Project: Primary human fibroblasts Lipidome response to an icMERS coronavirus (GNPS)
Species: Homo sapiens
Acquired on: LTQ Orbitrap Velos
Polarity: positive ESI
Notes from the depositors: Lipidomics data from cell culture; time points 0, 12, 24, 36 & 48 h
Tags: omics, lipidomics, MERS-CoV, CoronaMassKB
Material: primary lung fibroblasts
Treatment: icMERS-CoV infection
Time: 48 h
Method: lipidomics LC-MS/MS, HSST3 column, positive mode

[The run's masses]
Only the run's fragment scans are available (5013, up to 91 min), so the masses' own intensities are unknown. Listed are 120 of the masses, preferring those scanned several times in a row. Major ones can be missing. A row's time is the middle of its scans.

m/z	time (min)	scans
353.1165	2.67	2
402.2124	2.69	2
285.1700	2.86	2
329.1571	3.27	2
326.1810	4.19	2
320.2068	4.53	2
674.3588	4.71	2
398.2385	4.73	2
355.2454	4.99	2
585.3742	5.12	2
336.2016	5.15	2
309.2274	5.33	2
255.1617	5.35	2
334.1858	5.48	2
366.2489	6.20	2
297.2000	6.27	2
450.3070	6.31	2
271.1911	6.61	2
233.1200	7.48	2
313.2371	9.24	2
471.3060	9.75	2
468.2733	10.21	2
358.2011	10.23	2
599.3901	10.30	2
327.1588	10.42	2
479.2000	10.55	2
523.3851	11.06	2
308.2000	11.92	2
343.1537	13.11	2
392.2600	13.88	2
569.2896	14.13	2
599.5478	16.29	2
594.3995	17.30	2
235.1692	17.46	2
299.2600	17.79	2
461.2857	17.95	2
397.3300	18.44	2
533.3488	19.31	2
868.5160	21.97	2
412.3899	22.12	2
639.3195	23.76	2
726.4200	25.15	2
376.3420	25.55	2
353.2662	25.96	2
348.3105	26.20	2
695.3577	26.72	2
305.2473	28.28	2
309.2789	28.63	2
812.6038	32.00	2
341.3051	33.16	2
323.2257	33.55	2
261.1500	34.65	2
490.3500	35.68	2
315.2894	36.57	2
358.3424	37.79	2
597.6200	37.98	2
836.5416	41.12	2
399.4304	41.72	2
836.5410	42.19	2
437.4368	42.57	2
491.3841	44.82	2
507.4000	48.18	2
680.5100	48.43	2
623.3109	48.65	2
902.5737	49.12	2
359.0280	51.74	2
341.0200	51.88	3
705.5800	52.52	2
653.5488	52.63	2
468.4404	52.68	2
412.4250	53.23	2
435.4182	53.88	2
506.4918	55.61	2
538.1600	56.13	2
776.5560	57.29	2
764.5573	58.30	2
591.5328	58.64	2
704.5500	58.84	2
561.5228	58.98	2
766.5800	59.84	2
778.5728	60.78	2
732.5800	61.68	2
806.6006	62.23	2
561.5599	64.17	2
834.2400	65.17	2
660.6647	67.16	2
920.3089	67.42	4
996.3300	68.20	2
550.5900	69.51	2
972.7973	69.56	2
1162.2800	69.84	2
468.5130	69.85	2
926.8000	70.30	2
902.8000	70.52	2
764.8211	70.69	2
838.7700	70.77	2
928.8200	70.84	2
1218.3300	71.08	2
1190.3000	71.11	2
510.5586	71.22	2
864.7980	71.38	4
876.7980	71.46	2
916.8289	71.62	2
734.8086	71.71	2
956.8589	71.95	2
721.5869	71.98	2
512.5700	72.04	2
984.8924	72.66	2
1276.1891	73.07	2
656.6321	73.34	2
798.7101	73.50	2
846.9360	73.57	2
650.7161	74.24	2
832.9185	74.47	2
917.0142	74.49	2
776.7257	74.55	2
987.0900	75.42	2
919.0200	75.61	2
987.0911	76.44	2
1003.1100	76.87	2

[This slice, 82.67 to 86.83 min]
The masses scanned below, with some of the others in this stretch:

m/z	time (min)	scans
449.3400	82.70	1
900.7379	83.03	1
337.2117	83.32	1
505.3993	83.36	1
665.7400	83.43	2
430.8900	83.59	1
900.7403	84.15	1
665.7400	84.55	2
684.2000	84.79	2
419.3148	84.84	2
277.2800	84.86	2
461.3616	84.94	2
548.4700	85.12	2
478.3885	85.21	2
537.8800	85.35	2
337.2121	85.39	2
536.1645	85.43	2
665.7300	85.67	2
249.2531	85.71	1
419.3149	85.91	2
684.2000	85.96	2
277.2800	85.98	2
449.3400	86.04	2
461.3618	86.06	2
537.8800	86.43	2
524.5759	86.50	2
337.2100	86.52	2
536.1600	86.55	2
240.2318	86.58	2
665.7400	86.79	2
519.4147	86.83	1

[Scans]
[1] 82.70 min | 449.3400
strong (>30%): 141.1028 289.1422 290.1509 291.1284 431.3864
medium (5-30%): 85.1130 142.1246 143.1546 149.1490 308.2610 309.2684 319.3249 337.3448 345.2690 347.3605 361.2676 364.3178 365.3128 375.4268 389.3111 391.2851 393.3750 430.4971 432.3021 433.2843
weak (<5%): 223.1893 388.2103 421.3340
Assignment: Low-mass fragments fit 143.1546 C8H19N2+, 141.1028 C7H13N2O+.

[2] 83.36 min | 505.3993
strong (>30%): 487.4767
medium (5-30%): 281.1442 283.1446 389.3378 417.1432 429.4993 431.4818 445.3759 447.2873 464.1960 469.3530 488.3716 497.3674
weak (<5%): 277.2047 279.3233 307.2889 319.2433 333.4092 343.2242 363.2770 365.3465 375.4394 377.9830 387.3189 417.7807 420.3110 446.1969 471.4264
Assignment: Precursor loses NH3 to 488.3716, C2H4O2 to 445.3759.

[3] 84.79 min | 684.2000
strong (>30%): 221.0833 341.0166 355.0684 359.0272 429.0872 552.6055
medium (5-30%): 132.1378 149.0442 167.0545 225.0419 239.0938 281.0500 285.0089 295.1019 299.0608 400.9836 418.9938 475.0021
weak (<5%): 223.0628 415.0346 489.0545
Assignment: Likely siloxane background ion.

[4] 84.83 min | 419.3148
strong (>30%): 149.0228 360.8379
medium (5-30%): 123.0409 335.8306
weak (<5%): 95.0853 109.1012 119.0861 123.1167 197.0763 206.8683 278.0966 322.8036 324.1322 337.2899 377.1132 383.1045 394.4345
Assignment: C26H43O4+; most likely C26H42O4 as [M+H]+. No structure assigned. Much of the strong signal is not assigned to this ion.

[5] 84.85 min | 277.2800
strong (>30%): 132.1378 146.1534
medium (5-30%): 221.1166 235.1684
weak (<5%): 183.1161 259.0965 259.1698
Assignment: Not annotated.

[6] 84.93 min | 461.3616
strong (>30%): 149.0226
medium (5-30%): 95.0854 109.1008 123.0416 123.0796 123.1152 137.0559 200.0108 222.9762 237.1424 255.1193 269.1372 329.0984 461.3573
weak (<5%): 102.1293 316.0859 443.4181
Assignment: C29H49O4+; most likely C29H48O4 as [M+H]+. No structure assigned. Likely class: Benzene and substituted derivatives. This scan alone may not settle the call.
Assigned peaks: 95.0854 C7H11+; 109.1008 C8H13+; 123.0796 C8H11O+; 149.0226 C8H5O3+; 461.3573 C29H49O4+ (precursor)
Ranked candidates for C29H48O4 [M+H]+: 1-O-decyl 2-O-undecyl benzene-1,2-dicarboxylate, CCCCCCCCCCCOC(=O)c1ccccc1C(=O)OCCCCCCCCCC (17%); 2-henicosoxycarbonylbenzoic acid, CCCCCCCCCCCCCCCCCCCCCOC(=O)c1ccccc1C(=O)O (13%); something else (70%)

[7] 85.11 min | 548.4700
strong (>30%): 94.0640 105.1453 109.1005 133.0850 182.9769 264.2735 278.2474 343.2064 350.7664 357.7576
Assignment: Best ion formula, uncertain: C34H62NO4+. This scan alone may not settle the call.

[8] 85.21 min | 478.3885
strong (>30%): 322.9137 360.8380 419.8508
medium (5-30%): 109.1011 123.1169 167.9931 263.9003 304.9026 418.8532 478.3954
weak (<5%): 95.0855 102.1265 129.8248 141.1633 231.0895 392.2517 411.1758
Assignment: Best ion formula, uncertain: C29H52NO4+. This scan alone may not settle the call. Much of the strong signal is not assigned to this ion.

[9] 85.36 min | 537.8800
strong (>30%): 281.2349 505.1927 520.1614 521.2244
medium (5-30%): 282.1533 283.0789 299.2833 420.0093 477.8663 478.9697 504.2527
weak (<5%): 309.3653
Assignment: Likely inorganic or metal-containing ion. This scan alone may not settle the call.

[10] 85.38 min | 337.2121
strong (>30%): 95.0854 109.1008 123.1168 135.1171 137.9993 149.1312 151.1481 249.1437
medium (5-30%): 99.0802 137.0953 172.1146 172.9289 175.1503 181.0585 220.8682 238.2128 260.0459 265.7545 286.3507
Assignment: Low-mass fragments fit 151.1481 C11H19+, 135.1171 C10H15+, 123.1168 C9H15+, 109.1008 C8H13+, 95.0854 C7H11+.

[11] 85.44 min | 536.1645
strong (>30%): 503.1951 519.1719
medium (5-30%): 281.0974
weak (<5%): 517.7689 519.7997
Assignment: Likely siloxane background ion. This scan alone may not settle the call.

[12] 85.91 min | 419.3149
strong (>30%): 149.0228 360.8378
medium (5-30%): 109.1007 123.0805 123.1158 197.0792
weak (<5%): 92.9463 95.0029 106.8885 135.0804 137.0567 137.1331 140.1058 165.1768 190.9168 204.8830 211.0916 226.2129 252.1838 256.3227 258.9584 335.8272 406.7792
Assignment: C26H43O4+; most likely C26H42O4 as [M+H]+. No structure assigned.

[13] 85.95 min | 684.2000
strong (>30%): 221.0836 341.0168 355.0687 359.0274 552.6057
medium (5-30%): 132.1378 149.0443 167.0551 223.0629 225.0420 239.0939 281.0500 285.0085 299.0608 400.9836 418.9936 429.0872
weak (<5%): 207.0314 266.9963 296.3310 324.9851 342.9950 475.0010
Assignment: Likely siloxane background ion.

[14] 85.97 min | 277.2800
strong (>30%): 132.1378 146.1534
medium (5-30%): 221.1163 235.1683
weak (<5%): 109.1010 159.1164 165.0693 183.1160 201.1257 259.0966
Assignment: No confident match or formula.

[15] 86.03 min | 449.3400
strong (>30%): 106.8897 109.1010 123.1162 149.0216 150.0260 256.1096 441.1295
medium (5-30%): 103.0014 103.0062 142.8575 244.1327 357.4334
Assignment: Low-mass fragments fit 109.1010 C8H13+, 103.0014 C3H3O4+.

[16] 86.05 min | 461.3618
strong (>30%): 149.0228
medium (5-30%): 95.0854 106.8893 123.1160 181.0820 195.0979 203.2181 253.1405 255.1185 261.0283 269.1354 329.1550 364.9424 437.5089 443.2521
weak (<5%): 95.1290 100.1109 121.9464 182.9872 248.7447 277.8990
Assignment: C29H49O4+; most likely C29H48O4 as [M+H]+. No structure assigned. Likely class: Benzene and substituted derivatives. This scan alone may not settle the call.
Assigned peaks: 95.0854 C7H11+; 123.1160 C9H15+; 149.0228 C8H5O3+
Ranked candidates for C29H48O4 [M+H]+: 1-O-decyl 2-O-undecyl benzene-1,2-dicarboxylate, CCCCCCCCCCCOC(=O)c1ccccc1C(=O)OCCCCCCCCCC (21%); 2-henicosoxycarbonylbenzoic acid, CCCCCCCCCCCCCCCCCCCCCOC(=O)c1ccccc1C(=O)O (10%); something else (69%)

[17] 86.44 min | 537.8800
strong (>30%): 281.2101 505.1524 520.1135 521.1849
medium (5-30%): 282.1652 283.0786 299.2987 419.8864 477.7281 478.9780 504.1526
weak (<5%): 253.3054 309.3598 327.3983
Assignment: Likely inorganic or metal-containing ion. This scan alone may not settle the call.

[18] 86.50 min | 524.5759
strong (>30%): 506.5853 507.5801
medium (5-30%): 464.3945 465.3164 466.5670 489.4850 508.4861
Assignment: Best ion formula, uncertain: C35H74NO+. This scan alone may not settle the call.

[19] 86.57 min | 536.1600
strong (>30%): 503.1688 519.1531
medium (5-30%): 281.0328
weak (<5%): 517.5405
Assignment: Likely siloxane background ion. This scan alone may not settle the call.

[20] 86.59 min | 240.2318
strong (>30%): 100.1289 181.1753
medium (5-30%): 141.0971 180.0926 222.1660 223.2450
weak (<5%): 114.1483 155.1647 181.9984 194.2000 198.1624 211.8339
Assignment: Best ion formula, uncertain: C15H30NO+. This scan alone may not settle the call. Much of the strong signal is not assigned to this ion.

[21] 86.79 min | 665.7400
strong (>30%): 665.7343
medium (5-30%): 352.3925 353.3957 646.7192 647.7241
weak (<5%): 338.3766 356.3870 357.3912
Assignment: Likely inorganic or metal-containing ion. This scan alone may not settle the call.

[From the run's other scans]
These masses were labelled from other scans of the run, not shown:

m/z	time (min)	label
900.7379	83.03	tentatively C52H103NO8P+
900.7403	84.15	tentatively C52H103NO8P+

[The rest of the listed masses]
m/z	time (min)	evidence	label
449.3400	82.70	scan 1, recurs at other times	unlabelled (perhaps background, or a peak's tail)
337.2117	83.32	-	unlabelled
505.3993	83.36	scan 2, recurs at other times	unlabelled (perhaps background, or a peak's tail)
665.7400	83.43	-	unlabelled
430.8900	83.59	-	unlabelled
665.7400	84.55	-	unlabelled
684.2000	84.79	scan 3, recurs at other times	probably a siloxane background ion (perhaps background, or a peak's tail)
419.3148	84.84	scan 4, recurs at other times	probably C26H42O4 [M+H]+ (the spectrum may be mixed) (perhaps background, or a peak's tail)
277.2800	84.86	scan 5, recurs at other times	unlabelled (perhaps background, or a peak's tail)
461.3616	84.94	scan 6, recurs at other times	probably C29H48O4 [M+H]+ (perhaps background, or a peak's tail)
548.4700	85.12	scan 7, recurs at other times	tentatively C34H62NO4+ (perhaps background, or a peak's tail)
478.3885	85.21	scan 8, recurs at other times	tentatively C29H52NO4+ (the spectrum may be mixed) (perhaps background, or a peak's tail)
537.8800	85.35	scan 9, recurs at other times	probably an inorganic or metal-containing ion (perhaps background, or a peak's tail)
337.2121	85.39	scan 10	unlabelled
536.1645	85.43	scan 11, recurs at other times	probably a siloxane background ion (perhaps background, or a peak's tail)
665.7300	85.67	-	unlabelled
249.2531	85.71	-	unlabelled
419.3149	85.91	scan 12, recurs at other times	probably C26H42O4 [M+H]+ (perhaps background, or a peak's tail)
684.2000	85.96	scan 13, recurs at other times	probably a siloxane background ion (perhaps background, or a peak's tail)
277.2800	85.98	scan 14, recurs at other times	unlabelled (perhaps background, or a peak's tail)
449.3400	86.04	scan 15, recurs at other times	unlabelled (perhaps background, or a peak's tail)
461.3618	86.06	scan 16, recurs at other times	probably C29H48O4 [M+H]+ (perhaps background, or a peak's tail)
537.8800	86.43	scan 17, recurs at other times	probably an inorganic or metal-containing ion (perhaps background, or a peak's tail)
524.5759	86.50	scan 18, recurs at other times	tentatively C35H74NO+ (perhaps background, or a peak's tail)
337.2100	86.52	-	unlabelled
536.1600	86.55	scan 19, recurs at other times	probably a siloxane background ion (perhaps background, or a peak's tail)
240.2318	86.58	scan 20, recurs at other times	tentatively C15H30NO+ (the spectrum may be mixed) (perhaps background, or a peak's tail)
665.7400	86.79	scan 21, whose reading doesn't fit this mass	unlabelled
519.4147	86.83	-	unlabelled